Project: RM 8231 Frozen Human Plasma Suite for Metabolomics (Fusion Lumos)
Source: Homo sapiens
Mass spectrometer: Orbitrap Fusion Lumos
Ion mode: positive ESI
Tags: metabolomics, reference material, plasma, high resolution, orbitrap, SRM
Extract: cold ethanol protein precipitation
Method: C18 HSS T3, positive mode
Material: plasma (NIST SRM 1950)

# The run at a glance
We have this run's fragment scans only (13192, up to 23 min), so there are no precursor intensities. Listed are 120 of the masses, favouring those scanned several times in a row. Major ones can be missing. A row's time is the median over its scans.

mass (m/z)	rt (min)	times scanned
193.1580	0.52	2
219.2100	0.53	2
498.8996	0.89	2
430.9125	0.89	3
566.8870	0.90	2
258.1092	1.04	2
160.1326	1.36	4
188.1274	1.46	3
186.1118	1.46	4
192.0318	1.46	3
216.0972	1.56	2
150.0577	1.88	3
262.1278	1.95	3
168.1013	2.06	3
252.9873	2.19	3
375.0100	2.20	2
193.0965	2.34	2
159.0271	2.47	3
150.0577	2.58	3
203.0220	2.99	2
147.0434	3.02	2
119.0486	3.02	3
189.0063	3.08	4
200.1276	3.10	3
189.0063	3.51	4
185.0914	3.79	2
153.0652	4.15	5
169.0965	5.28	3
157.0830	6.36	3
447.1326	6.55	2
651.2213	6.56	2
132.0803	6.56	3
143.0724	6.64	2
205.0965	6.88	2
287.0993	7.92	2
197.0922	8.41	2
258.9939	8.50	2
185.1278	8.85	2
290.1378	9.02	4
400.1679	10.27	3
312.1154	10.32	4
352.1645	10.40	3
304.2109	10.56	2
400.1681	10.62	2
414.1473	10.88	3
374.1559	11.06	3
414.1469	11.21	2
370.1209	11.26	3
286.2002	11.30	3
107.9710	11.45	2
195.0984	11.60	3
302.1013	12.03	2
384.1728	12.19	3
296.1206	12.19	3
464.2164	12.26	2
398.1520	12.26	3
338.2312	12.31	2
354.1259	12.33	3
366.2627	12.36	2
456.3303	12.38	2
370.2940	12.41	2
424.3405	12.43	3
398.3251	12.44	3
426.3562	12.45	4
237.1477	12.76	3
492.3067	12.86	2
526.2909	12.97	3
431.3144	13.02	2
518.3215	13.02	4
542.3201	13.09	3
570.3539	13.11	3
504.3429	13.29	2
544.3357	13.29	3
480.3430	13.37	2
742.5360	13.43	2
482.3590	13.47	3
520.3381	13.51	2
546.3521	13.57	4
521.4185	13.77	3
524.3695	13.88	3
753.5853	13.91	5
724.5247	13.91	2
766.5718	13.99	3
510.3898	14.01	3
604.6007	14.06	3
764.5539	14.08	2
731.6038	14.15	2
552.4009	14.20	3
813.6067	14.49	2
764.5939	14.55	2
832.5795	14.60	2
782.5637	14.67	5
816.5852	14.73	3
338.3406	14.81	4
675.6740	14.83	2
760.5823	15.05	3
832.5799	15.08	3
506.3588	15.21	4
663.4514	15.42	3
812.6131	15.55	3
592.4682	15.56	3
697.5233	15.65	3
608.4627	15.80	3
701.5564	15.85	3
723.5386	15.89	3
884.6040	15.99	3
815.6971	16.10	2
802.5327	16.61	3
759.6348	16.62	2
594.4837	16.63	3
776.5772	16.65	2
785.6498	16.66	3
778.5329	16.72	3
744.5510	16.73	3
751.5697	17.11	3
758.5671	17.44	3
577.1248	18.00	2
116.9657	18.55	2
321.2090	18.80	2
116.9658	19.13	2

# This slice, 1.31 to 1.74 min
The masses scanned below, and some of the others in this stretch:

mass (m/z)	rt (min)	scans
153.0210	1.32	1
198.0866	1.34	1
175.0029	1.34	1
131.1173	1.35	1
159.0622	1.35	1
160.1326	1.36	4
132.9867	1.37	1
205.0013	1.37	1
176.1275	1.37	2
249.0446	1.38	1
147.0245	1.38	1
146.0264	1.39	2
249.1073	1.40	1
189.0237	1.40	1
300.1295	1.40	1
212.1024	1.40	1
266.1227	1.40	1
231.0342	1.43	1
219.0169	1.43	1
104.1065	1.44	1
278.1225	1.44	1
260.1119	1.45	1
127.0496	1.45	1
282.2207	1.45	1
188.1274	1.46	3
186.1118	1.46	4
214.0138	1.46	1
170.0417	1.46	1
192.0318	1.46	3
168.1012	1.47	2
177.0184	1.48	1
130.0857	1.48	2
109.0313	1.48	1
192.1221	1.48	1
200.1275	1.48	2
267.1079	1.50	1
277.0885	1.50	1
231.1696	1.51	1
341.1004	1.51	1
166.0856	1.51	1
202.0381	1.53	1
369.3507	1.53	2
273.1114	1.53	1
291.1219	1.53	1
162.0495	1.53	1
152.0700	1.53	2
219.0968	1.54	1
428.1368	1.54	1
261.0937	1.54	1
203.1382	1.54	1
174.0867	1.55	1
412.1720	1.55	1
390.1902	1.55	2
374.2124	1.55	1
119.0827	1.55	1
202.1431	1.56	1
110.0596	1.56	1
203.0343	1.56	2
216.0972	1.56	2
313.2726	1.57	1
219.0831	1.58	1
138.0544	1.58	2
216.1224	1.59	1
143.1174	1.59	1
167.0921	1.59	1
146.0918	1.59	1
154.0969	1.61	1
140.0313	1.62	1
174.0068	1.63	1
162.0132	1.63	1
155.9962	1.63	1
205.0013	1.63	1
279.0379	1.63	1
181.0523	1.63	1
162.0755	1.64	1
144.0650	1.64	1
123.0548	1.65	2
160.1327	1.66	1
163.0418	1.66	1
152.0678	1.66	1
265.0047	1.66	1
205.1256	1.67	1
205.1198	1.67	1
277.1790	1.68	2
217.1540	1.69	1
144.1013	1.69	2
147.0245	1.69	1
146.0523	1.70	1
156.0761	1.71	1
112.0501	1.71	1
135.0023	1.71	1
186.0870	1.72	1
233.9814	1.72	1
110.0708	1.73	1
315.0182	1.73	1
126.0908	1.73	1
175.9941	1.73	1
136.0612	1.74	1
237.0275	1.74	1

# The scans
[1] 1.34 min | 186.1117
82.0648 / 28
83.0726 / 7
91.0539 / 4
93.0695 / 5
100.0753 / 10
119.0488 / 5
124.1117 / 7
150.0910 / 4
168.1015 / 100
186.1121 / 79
[M+H]+ of Ecgonine (C9H15NO3); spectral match. C1CC2CC(O)C(C(=O)O)C1N2C. Compound class: Tropane alkaloids.
Assigned peaks:
- 82.0648 C5H8N+
- 93.0695 C7H9+ loss of C2H7NO3
- 100.0753 C5H10NO+ loss of C4H6O2
- 124.1117 C8H14N+ loss of CH2O3
- 168.1015 C9H14NO2+ loss of H2O
- 186.1121 precursor

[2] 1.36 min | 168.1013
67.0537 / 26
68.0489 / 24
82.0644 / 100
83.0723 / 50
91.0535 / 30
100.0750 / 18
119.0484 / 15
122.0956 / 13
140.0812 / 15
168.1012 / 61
Elutes with scan 1, and the two masses fit one molecule, C9H15NO3, as [M+H]+ there and [M+H-H2O]+ here. So this ion is probably C9H14NO2+.
Assigned peaks:
- 67.0537 C5H7+
- 68.0489 C4H6N+
- 82.0644 C5H8N+ loss of C4H6O2
- 91.0535 C7H7+ loss of C2H7NO2
- 100.0750 C5H10NO+ loss of C4H4O
- 119.0484 C8H7O+
- 122.0956 C8H12N+ loss of CH2O2
- 168.1012 precursor

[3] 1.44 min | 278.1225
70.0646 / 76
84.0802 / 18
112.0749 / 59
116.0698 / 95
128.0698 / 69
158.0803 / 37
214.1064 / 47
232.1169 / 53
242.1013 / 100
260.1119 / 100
Likely formula C11H19NO7 ([M+H]+, ion C11H20NO7+). (p = 1.00). Likely class: Carboxylic acids and derivatives.
Assigned peaks:
- 70.0646 C4H8N+
- 84.0802 C5H10N+
- 112.0749 C6H10NO+
- 116.0698 C5H10NO2+
- 128.0698 C6H10NO2+
- 158.0803 C7H12NO3+
- 214.1064 C10H16NO4+ loss of CH2O2 + H2O
- 232.1169 C10H18NO5+ loss of CH2O2
- 242.1013 C11H16NO5+ loss of 2 H2O
- 260.1119 C11H18NO6+ loss of H2O
Possible structures for C11H19NO7 [M+H]+ (probability):
- O=C(O)C1CCCN1CC1(O)OCC(O)C(O)C1O: 0.09
- N-(1-Deoxy-1-fructosyl)proline, O=C(O)C1CCCN1CC1(O)OC(CO)C(O)C1O: 0.07
- O=C(O)C1CCCN1C1C(O)OC(CO)C(O)C1O: 0.04
- O=CC(O)C(O)C(O)C(O)CN1CCCC1C(=O)O (in silico): 0.03
- other: 0.77

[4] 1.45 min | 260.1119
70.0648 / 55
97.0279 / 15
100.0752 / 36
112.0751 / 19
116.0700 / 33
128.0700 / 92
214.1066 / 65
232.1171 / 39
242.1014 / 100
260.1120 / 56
Elutes with scan 3, and together they fit one molecule, C11H19NO7, as [M+H]+ there and [M+H-H2O]+ here. So this ion is probably C11H18NO6+.
Assigned peaks:
- 70.0648 C4H8N+
- 97.0279 C5H5O2+
- 100.0752 C5H10NO+
- 112.0751 C6H10NO+
- 116.0700 C5H10NO2+
- 128.0700 C6H10NO2+
- 214.1066 C10H16NO4+ loss of CH2O2
- 232.1171 C10H18NO5+ loss of CO
- 242.1014 C11H16NO5+ loss of H2O
- 260.1120 precursor

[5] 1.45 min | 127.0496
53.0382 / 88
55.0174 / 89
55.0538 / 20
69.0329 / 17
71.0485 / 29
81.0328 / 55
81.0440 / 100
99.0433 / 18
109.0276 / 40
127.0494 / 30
Ion formula C5H7N2O2+; adduct and structure open. (p = 0.99).
Assigned peaks:
- 53.0382 C4H5+ loss of CH2N2O2
- 55.0174 C3H3O+ loss of C2H4N2O
- 55.0538 C4H7+ loss of CN2O2
- 69.0329 C4H5O+ loss of CH2N2O
- 71.0485 C4H7O+ loss of CN2O
- 81.0440 C4H5N2+ loss of CH2O2
- 127.0494 precursor

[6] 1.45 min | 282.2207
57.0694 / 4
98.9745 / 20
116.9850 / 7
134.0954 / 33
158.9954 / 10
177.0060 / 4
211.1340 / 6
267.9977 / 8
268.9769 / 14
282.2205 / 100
Ion formula C20H28N+; adduct and structure open.

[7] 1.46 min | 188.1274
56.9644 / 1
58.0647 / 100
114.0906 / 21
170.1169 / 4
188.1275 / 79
Ion formula C9H18NO3+; adduct and structure open. (p = 0.99).
Assigned peaks:
- 58.0647 C3H8N+
- 114.0906 C6H12NO+ loss of C3H6O2
- 170.1169 C9H16NO2+ loss of H2O
- 188.1275 precursor

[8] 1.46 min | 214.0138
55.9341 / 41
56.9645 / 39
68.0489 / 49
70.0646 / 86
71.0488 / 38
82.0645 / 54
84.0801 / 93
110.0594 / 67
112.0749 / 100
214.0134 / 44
Best ion formula, uncertain: C6H9NNaO4S+. This ion alone may not settle the call.

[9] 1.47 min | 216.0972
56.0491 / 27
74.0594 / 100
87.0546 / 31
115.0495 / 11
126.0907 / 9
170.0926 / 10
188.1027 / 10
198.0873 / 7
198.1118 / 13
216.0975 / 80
Ion formula C8H14N3O4+; adduct and structure open. (p = 0.99).
Assigned peaks:
- 56.0491 C3H6N+
- 74.0594 C3H8NO+
- 87.0546 C3H7N2O+
- 115.0495 C4H7N2O2+
- 126.0907 C7H12NO+ loss of CH2N2O3
- 216.0975 precursor

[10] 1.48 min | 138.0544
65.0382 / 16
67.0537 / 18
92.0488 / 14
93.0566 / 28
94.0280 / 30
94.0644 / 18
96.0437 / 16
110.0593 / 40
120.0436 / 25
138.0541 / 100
Ion formula C7H8NO2+; adduct and structure open. (p = 0.99).
Assigned peaks:
- 65.0382 C5H5+ loss of C2H3NO2
- 67.0537 C5H7+ loss of C2HNO2
- 92.0488 C6H6N+ loss of CH2O2
- 93.0566 C6H7N+•
- 94.0280 C5H4NO+ loss of C2H4O
- 94.0644 C6H8N+ loss of CO2
- 96.0437 C5H6NO+ loss of C2H2O
- 110.0593 C6H8NO+ loss of CO
- 120.0436 C7H6NO+ loss of H2O
- 138.0541 precursor

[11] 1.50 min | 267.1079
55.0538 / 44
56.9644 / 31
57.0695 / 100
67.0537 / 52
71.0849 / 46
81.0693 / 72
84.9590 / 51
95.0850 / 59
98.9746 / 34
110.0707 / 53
Likely formula C11H14N4O4 ([M+H]+, ion C11H15N4O4+). (p = 0.73). Likely class: Carboxylic acids and derivatives.
Assigned peaks:
- 55.0538 C4H7+
- 57.0695 C4H9+
- 67.0537 C5H7+
- 71.0849 C5H11+
- 81.0693 C6H9+
- 95.0850 C7H11+
- 110.0707 C5H8N3+
Possible structures for C11H14N4O4 [M+H]+ (probability):
- O=C1CCC(C(=O)NC(Cc2cnc[nH]2)C(=O)O)N1: 0.10
- other: 0.90

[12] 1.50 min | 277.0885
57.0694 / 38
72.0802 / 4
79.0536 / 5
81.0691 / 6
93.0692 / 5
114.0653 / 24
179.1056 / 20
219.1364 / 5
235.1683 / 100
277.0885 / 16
Likely formula C9H18O8 ([M+Na]+, ion C9H18NaO8+).

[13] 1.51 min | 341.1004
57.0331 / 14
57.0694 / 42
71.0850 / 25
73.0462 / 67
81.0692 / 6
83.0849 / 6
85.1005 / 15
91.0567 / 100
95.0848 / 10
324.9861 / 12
Low-mass fragments fit 95.0848 C7H11+, 85.1005 C6H13+, 83.0849 C6H11+, 81.0692 C6H9+, 71.0850 C5H11+, 57.0694 C4H9+, 57.0331 C3H5O+.

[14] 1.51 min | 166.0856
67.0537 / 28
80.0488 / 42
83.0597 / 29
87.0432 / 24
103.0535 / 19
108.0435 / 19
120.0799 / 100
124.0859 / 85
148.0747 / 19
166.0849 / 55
Ion formula C9H12NO2+; adduct and structure open. (p = 1.00).
Assigned peaks:
- 67.0537 C5H7+ loss of C4H5NO2
- 80.0488 C5H6N+ loss of C4H6O2
- 87.0432 C4H7O2+ loss of C5H5N
- 103.0535 C8H7+ loss of CH5NO2
- 108.0435 C6H6NO+ loss of C3H6O
- 120.0799 C8H10N+ loss of CH2O2
- 148.0747 C9H10NO+ loss of H2O
- 166.0849 precursor
Possible structures for C9H11NO2 [M+H]+ (probability):
- Phenylalanine, NC(Cc1ccccc1)C(=O)O: 0.48
- 7-methyl-5,6-dihydrocyclopenta[c]pyridine-5,7-diol, CC1(O)CC(O)c2ccncc21: 0.04
- other: 0.48

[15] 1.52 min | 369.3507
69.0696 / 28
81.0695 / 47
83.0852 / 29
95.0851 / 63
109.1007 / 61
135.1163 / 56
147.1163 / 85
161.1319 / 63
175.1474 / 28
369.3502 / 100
Ion formula C27H45+; adduct and structure open. (p = 1.00). Likely class: Steroids and steroid derivatives.
Assigned peaks:
- 69.0696 C5H9+
- 81.0695 C6H9+
- 83.0852 C6H11+
- 95.0851 C7H11+
- 109.1007 C8H13+
- 135.1163 C10H15+
- 147.1163 C11H15+
- 161.1319 C12H17+
- 175.1474 C13H19+
- 369.3502 precursor

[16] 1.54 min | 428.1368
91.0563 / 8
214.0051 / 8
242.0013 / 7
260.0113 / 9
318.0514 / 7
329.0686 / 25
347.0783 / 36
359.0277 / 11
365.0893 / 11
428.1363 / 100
No confident match or formula.

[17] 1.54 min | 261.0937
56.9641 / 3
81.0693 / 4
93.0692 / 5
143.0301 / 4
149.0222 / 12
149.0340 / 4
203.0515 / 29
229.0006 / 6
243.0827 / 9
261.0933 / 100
Likely formula C9H18O7 ([M+Na]+, ion C9H18NaO7+). (p = 0.98).
Assigned peaks:
- 81.0693 C6H9+
- 93.0692 C7H9+
- 143.0301 C4H8NaO4+
- 203.0515 C6H12NaO6+ loss of C3H6O
- 243.0827 C9H16NaO6+ loss of H2O
- 261.0933 precursor
Possible structures for C9H18O7 [M+Na]+ (probability):
- 4,5,6,7,8,9-hexahydroxynonan-2-one, CC(=O)CC(O)C(O)C(O)C(O)C(O)CO: 0.18
- other: 0.82

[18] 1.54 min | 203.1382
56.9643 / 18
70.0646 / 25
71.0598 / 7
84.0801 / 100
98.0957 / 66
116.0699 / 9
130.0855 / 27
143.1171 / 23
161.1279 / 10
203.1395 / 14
Likely formula C9H18N2O3 ([M+H]+, ion C9H19N2O3+). (p = 0.96).
Assigned peaks:
- 70.0646 C4H8N+
- 71.0598 C3H7N2+
- 84.0801 C5H10N+
- 98.0957 C6H12N+
- 116.0699 C5H10NO2+ loss of C4H9NO
- 130.0855 C6H12NO2+ loss of C3H7NO
- 143.1171 C7H15N2O+ loss of C2H4O2
- 161.1279 C7H17N2O2+ loss of C2H2O
- 203.1395 precursor
Possible structures for C9H18N2O3 [M+H]+ (probability):
- N2-acetyl,N6-methyllysine, CNCCCCC(NC(C)=O)C(=O)O: 0.37
- 2-[acetyl(methyl)amino]-6-aminohexanoic acid, CC(=O)N(C)C(CCCCN)C(=O)O: 0.03
- other: 0.60

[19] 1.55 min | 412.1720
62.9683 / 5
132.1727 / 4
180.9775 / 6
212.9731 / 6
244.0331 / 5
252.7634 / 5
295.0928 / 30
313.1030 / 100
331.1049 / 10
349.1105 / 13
Best ion formula, uncertain: C21H27NNaO6+. This ion alone may not settle the call. (p = 0.76).
Assigned peaks:
- 295.0928 C16H16NaO4+
- 313.1030 C16H18NaO5+ loss of C5H9NO

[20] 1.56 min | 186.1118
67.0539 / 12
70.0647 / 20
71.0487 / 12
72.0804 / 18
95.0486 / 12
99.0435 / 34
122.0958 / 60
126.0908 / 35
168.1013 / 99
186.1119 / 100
Likely formula C9H15NO3 ([M+H]+, ion C9H16NO3+). (p = 0.86).
Assigned peaks:
- 67.0539 C5H7+
- 70.0647 C4H8N+
- 71.0487 C4H7O+
- 72.0804 C4H10N+
- 95.0486 C6H7O+ loss of C3H9NO2
- 99.0435 C5H7O2+ loss of C4H9NO
- 122.0958 C8H12N+ loss of CH2O2 + H2O
- 126.0908 C7H12NO+ loss of C2H4O2
- 168.1013 C9H14NO2+ loss of H2O
- 186.1119 precursor

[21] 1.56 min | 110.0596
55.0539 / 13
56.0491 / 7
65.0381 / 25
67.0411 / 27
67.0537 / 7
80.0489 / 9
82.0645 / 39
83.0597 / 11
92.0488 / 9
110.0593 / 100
Ion formula C6H8NO+; adduct and structure open. (p = 1.00).
Assigned peaks:
- 55.0539 C4H7+ loss of C2HNO
- 56.0491 C3H6N+ loss of C3H2O
- 65.0381 C5H5+ loss of CH3NO
- 67.0537 C5H7+ loss of HNCO
- 80.0489 C5H6N+ loss of CH2O
- 82.0645 C5H8N+ loss of CO
- 92.0488 C6H6N+ loss of H2O
- 110.0593 precursor

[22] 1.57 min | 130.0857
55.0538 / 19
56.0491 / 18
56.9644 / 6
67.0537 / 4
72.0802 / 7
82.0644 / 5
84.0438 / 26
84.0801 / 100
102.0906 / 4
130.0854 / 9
Ion formula C6H12NO2+; adduct and structure open. (p = 1.00).
Assigned peaks:
- 55.0538 C4H7+ loss of C2H5NO2
- 56.0491 C3H6N+ loss of C3H6O2
- 72.0802 C4H10N+ loss of C2H2O2
- 82.0644 C5H8N+ loss of CH4O2
- 84.0438 C4H6NO+ loss of C2H6O
- 84.0801 C5H10N+ loss of CH2O2
- 130.0854 precursor

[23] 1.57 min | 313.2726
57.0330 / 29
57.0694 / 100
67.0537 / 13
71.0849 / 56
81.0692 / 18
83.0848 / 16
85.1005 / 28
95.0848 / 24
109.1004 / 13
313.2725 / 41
Ion formula C19H37O3+; adduct and structure open. (p = 1.00).
Assigned peaks:
- 57.0330 C3H5O+
- 57.0694 C4H9+
- 67.0537 C5H7+
- 71.0849 C5H11+
- 81.0692 C6H9+
- 83.0848 C6H11+
- 85.1005 C6H13+
- 95.0848 C7H11+
- 109.1004 C8H13+
- 313.2725 precursor

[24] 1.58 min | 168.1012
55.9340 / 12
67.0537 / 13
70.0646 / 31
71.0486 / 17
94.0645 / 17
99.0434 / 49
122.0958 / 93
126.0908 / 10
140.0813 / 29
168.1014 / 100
This mass peaks at the same time as that of scan 1, and the two masses fit one molecule, C9H15NO3, as [M+H]+ there and [M+H-H2O]+ here. The ion is then C9H14NO2+.
Assigned peaks:
- 67.0537 C5H7+
- 70.0646 C4H8N+ loss of C5H6O2
- 71.0486 C4H7O+ loss of C5H7NO
- 94.0645 C6H8N+ loss of C3H6O2
- 99.0434 C5H7O2+ loss of C4H7N
- 122.0958 C8H12N+ loss of CH2O2
- 126.0908 C7H12NO+ loss of C2H2O
- 168.1014 precursor

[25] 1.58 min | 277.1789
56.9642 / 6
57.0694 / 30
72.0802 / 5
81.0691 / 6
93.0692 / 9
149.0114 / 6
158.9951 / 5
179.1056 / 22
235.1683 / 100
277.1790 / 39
Ion formula C17H25O3+; adduct and structure open. (p = 1.00).
Assigned peaks:
- 57.0694 C4H9+
- 81.0691 C6H9+
- 93.0692 C7H9+
- 179.1056 C11H15O2+ loss of C6H10O
- 235.1683 C15H23O2+ loss of C2H2O
- 277.1790 precursor

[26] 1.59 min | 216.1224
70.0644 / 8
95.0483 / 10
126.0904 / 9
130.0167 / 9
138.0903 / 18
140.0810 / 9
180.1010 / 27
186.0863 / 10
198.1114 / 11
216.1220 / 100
Likely formula C10H17NO4 ([M+H]+, ion C10H18NO4+). (p = 0.75).
Assigned peaks:
- 70.0644 C4H8N+
- 95.0483 C6H7O+
- 126.0904 C7H12NO+ loss of C3H6O3
- 138.0903 C8H12NO+ loss of C2H6O3
- 180.1010 C10H14NO2+ loss of 2 H2O
- 198.1114 C10H16NO3+ loss of H2O
- 216.1220 precursor

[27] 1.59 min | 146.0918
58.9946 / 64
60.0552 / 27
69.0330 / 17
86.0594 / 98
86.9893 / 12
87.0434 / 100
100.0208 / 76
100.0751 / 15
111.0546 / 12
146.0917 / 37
Likely formula C5H11N3O2 ([M+H]+, ion C5H12N3O2+). (p = 0.98).
Assigned peaks:
- 69.0330 C4H5O+ loss of CH7N3O
- 86.0594 C4H8NO+ loss of CH4N2O
- 87.0434 C4H7O2+ loss of CH5N3
- 111.0546 C5H7N2O+ loss of H2O + NH3
- 146.0917 precursor
Possible structures for C5H11N3O2 [M+H]+ (probability):
- 4-guanidinobutanoic acid, NC(N)=NCCCC(=O)O: 0.46
- 4-(hydrazinylmethylideneamino)butanoic acid, NN=CNCCCC(=O)O: 0.07
- other: 0.47

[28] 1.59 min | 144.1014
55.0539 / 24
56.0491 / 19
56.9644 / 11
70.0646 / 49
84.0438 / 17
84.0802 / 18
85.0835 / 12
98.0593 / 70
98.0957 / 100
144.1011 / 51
Ion formula C7H14NO2+; adduct and structure open. (p = 0.99).
Assigned peaks:
- 55.0539 C4H7+ loss of C3H7NO2
- 56.0491 C3H6N+ loss of C4H8O2
- 70.0646 C4H8N+ loss of C3H6O2
- 84.0438 C4H6NO+ loss of C3H8O
- 84.0802 C5H10N+ loss of C2H4O2
- 98.0593 C5H8NO+ loss of C2H6O
- 98.0957 C6H12N+ loss of CH2O2
- 144.1011 precursor

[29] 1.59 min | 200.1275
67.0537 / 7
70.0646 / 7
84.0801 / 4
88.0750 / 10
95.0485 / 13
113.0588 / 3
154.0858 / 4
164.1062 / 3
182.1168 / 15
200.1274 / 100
Ion formula C10H18NO3+; adduct and structure open. (p = 0.99).
Assigned peaks:
- 67.0537 C5H7+
- 70.0646 C4H8N+
- 84.0801 C5H10N+
- 88.0750 C4H10NO+
- 95.0485 C6H7O+
- 113.0588 C6H9O2+ loss of C4H9NO
- 154.0858 C8H12NO2+ loss of C2H6O
- 164.1062 C10H14NO+ loss of 2 H2O
- 182.1168 C10H16NO2+ loss of H2O
- 200.1274 precursor

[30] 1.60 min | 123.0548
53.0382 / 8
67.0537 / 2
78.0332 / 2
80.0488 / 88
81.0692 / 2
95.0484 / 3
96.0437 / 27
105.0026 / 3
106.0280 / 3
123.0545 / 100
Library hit: Nicotinamide; C6H6N2O; [M+H]+; NC(=O)c1cccnc1. Class: Organoheterocyclic compounds > Pyridines and derivatives.
Assigned peaks:
- 53.0382 C4H5+ loss of C2H2N2O
- 78.0332 C5H4N+ loss of CH3NO
- 80.0488 C5H6N+ loss of HNCO
- 96.0437 C5H6NO+ loss of HCN
- 106.0280 C6H4NO+ loss of NH3
- 123.0545 precursor

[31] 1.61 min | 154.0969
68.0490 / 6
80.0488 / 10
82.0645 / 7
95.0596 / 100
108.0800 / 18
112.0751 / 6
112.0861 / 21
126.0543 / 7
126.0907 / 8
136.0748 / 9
Ion formula C7H12N3O+; adduct and structure open. (p = 1.00).
Assigned peaks:
- 68.0490 C4H6N+ loss of C3H6N2O
- 80.0488 C5H6N+ loss of C2H6N2O
- 82.0645 C5H8N+ loss of C2H4N2O
- 95.0596 C5H7N2+ loss of C2H5NO
- 112.0751 C6H10NO+ loss of CH2N2
- 112.0861 C5H10N3+ loss of C2H2O

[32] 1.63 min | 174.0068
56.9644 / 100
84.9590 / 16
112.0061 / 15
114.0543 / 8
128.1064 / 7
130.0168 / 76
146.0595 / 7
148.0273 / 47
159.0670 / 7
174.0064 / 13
Probably not a sample metabolite as such: calcium adduct ion, CaC4H8NO4+. (p = 0.59)

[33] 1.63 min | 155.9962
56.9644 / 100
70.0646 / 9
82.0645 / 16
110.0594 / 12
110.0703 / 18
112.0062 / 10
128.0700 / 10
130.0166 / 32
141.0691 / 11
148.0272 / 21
Mass differences fit CO2 to 112.0062.

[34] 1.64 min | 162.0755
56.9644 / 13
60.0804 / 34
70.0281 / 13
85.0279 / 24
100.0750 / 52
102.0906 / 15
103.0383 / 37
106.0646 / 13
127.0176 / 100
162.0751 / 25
Ion formula C6H12NO4+; adduct and structure open. A better scan would help confirm this.

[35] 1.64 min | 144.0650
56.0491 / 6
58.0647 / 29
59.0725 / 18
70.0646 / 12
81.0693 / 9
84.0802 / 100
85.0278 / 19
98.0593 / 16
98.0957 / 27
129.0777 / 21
Likely formula C6H9NO3 ([M+H]+, ion C6H10NO3+). (p = 0.75).
Assigned peaks:
- 56.0491 C3H6N+ loss of C3H4O3
- 58.0647 C3H8N+ loss of C3H2O3
- 70.0646 C4H8N+ loss of C2H2O3
- 85.0278 C4H5O2+ loss of C2H5NO
- 98.0593 C5H8NO+ loss of CH2O2

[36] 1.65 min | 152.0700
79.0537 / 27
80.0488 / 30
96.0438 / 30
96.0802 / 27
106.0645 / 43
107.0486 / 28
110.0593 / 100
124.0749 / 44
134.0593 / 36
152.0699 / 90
Ion formula C8H10NO2+; adduct and structure open. (p = 0.99).
Assigned peaks:
- 79.0537 C6H7+ loss of C2H3NO2
- 80.0488 C5H6N+ loss of C3H4O2
- 96.0438 C5H6NO+ loss of C3H4O
- 96.0802 C6H10N+ loss of C2O2
- 106.0645 C7H8N+ loss of CH2O2
- 107.0486 C7H7O+ loss of CH3NO
- 110.0593 C6H8NO+ loss of C2H2O
- 124.0749 C7H10NO+ loss of CO
- 134.0593 C8H8NO+ loss of H2O
- 152.0699 precursor
Possible structures (probability):
- 1-(2-hydroxyethyl)-5-(hydroxymethyl)pyrrole-2-carbaldehyde, O=Cc1ccc(CO)n1CCO as [M+H-H2O]+: 0.06
- 7-acetyl-1,3-dihydroazepin-2-one, CC(=O)C1=CC=CCC(=O)N1 as [M+H]+: 0.04
- other: 0.90

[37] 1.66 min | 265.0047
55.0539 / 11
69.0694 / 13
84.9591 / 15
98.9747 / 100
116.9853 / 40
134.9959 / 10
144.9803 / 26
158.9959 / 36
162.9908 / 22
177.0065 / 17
Probably not a sample metabolite as such: calcium adduct ion, CaC7H13O6S+. (p = 0.51)

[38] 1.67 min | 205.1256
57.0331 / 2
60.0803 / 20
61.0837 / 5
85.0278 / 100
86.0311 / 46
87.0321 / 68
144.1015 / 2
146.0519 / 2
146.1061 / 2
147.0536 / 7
Ion formula C9H18NO4+; adduct and structure open. (p = 0.98) Likely class: Fatty Acyls. The selected precursor is its M+1 isotope peak.

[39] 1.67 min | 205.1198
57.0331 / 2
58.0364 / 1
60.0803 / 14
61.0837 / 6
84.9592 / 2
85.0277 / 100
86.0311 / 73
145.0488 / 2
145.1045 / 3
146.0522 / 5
Low-mass fragments fit 85.0277 C4H5O2+, 60.0803 C3H10N+. Often a marker: 85.0277 (the acylcarnitine marker); isomers are possible.

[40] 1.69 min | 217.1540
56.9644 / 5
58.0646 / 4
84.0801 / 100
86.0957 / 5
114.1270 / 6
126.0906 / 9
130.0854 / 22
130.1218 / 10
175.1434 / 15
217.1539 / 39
Tentatively N2-acetyl,N6,N6-dimethyllysine, CC(=O)NC(CCCCN(C)C)C(=O)O (C10H20N2O3, [M+H]+). (p = 0.69). Likely class: Carboxylic acids and derivatives.
Assigned peaks:
- 84.0801 C5H10N+
- 86.0957 C5H12N+
- 114.1270 C7H16N+
- 126.0906 C7H12NO+ loss of C3H9NO2
- 130.0854 C6H12NO2+ loss of C4H9NO
- 130.1218 C7H16NO+ loss of C3H5NO2
- 175.1434 C8H19N2O2+ loss of C2H2O
- 217.1539 precursor
Possible structures for C10H20N2O3 [M+H]+ (probability):
- N2-acetyl,N6,N6-dimethyllysine, CC(=O)NC(CCCCN(C)C)C(=O)O: 0.69
- other: 0.31

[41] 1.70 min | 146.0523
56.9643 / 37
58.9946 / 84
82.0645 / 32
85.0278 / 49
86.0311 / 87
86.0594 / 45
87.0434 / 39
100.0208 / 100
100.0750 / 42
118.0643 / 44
Best ion formula, uncertain: C6H9O4+. The selected precursor is its M+1 isotope peak.

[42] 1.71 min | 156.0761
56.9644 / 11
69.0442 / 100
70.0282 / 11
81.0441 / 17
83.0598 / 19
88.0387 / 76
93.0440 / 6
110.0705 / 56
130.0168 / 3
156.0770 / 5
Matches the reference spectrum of 3-(1-Pyrazolyl)-alanine. Formula C6H9N3O2, ion [M+H]+, structure NC(Cn1cccn1)C(=O)O. (Carboxylic acids and derivatives).
Assigned peaks:
- 69.0442 C3H5N2+ loss of C3H5NO2
- 70.0282 C3H4NO+ loss of C3H6N2O
- 81.0441 C4H5N2+ (*Cn1cccn1)
- 83.0598 C4H7N2+ (*Cn1cccn1)
- 88.0387 C3H6NO2+ loss of C3H4N2
- 110.0705 C5H8N3+ loss of CH2O2
- 156.0770 precursor

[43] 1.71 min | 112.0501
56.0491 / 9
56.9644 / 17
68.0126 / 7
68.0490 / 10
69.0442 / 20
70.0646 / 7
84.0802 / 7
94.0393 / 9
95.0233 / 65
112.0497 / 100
[M+H]+ of C4H5N3O. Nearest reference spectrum Cytosine, n1ccc(=N)[nH]c1O; the fit is partial, so an isomer is as likely.
Assigned peaks:
- 68.0126 C3H2NO+ loss of CH4N2
- 69.0442 C3H5N2+ loss of HNCO
- 94.0393 C4H4N3+ loss of H2O
- 95.0233 C4H3N2O+ loss of NH3
- 112.0497 precursor

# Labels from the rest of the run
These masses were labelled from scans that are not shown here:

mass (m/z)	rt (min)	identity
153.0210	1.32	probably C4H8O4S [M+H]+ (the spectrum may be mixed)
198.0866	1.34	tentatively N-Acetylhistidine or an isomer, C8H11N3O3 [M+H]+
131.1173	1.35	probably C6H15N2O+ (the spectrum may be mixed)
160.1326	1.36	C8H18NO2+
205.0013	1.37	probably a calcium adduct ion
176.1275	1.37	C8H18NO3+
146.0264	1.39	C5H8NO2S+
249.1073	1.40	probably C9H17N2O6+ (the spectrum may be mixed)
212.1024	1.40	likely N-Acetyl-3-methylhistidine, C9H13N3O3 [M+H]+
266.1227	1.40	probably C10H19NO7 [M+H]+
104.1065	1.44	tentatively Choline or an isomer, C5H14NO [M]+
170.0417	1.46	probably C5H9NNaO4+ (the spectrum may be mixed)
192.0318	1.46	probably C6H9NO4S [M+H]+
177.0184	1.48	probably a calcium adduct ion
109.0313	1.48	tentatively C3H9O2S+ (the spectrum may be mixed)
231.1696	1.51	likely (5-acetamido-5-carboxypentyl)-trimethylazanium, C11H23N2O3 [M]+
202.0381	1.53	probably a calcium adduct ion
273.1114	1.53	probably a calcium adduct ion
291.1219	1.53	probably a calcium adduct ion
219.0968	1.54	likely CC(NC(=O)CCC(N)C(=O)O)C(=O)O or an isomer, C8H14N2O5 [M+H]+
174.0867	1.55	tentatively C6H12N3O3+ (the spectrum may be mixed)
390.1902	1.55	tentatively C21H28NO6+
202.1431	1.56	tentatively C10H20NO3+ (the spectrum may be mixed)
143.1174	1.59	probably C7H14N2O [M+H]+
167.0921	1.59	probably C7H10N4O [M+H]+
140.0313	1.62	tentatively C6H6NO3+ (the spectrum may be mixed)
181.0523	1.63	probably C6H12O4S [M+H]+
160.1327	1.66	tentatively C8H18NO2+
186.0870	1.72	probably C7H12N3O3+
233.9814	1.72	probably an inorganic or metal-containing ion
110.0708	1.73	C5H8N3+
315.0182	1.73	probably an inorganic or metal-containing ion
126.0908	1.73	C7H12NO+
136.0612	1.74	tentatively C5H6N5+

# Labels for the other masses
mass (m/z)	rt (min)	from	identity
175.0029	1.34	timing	probably [M+Na]+ of the molecule that gives 153.0210 (C4H8O4S)
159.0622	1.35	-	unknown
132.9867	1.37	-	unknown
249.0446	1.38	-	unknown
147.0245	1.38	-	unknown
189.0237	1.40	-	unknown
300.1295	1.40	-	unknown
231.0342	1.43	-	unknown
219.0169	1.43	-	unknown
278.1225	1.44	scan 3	probably C11H19NO7 [M+H]+
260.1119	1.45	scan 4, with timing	probably [M+H-H2O]+ of the molecule that gives 278.1225 (C11H19NO7)
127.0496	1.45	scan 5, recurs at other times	C5H7N2O2+ (perhaps background, or a peak's tail)
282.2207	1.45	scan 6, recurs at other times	probably C20H28N+ (perhaps background, or a peak's tail)
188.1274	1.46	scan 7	C9H18NO3+
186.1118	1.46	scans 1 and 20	putatively Ecgonine, C9H15NO3 [M+H]+
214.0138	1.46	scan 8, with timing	probably [M+Na]+ of the molecule that gives 192.0318 (C6H9NO4S)
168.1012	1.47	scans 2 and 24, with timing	probably [M+H-H2O]+ of the molecule that gives 186.1118 (putatively Ecgonine)
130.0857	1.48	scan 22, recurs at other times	C6H12NO2+ (perhaps background, or a peak's tail)
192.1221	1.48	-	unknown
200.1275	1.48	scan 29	C10H18NO3+
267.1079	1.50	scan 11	probably C11H14N4O4 [M+H]+
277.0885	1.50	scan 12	probably C9H18O8 [M+Na]+
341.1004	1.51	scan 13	unknown
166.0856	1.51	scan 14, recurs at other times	C9H12NO2+ (perhaps background, or a peak's tail)
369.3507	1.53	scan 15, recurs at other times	C27H45+ (perhaps background, or a peak's tail)
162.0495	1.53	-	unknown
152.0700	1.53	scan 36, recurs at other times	C8H10NO2+ (perhaps background, or a peak's tail)
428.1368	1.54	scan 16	unknown
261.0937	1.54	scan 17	probably C9H18O7 [M+Na]+
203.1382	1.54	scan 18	probably C9H18N2O3 [M+H]+
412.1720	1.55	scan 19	tentatively C21H27NNaO6+
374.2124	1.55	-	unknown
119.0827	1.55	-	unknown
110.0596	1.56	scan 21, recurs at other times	C6H8NO+ (perhaps background, or a peak's tail)
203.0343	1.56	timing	probably [M+Na]+ of the molecule that gives 181.0523 (C6H12O4S)
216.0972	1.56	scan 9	C8H14N3O4+
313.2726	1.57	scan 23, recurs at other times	C19H37O3+ (perhaps background, or a peak's tail)
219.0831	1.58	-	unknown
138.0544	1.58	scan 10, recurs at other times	C7H8NO2+ (perhaps background, or a peak's tail)
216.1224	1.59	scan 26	probably C10H17NO4 [M+H]+
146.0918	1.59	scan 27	probably C5H11N3O2 [M+H]+
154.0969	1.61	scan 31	C7H12N3O+
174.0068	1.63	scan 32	probably a calcium adduct ion
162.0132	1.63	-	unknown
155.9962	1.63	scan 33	unknown
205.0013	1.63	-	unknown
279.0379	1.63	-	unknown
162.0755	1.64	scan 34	probably C6H12NO4+
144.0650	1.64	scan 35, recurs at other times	probably C6H9NO3 [M+H]+ (perhaps background, or a peak's tail)
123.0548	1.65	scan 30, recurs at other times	putatively Nicotinamide, C6H6N2O [M+H]+ (perhaps background, or a peak's tail)
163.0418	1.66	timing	probably [M+H-H2O]+ of the molecule that gives 181.0523 (C6H12O4S)
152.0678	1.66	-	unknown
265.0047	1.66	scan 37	probably a calcium adduct ion
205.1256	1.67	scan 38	perhaps an isotope peak of C9H18NO4+
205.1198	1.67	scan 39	unknown
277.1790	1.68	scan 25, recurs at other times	C17H25O3+ (perhaps background, or a peak's tail)
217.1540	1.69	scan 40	tentatively N2-acetyl,N6,N6-dimethyllysine, C10H20N2O3 [M+H]+
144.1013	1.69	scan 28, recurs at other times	C7H14NO2+ (perhaps background, or a peak's tail)
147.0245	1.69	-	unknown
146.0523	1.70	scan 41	perhaps an isotope peak of C6H9O4+
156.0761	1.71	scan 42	putatively 3-(1-Pyrazolyl)-alanine, C6H9N3O2 [M+H]+
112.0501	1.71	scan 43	tentatively Cytosine or an isomer, C4H5N3O [M+H]+
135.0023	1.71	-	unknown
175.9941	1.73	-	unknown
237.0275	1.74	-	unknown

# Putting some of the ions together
- At 1.32 min, 2 masses probably come from one molecule, C4H8O4S: 153.0210 [M+H]+ and 175.0029 [M+Na]+.
- At 1.44 min, 2 masses probably come from one molecule, C11H19NO7: 278.1225 [M+H]+ and 260.1119 [M+H-H2O]+.
- At 1.46 min, 2 masses probably come from one molecule, putatively Ecgonine (C9H15NO3): 186.1118 [M+H]+ and 168.1012 [M+H-H2O]+.
- At 1.46 min, 2 masses probably come from one molecule, C6H9NO4S: 192.0318 [M+H]+ and 214.0138 [M+Na]+.
- At 1.63 min, 3 masses probably come from one molecule, C6H12O4S: 181.0523 [M+H]+, 203.0343 [M+Na]+ and 163.0418 [M+H-H2O]+.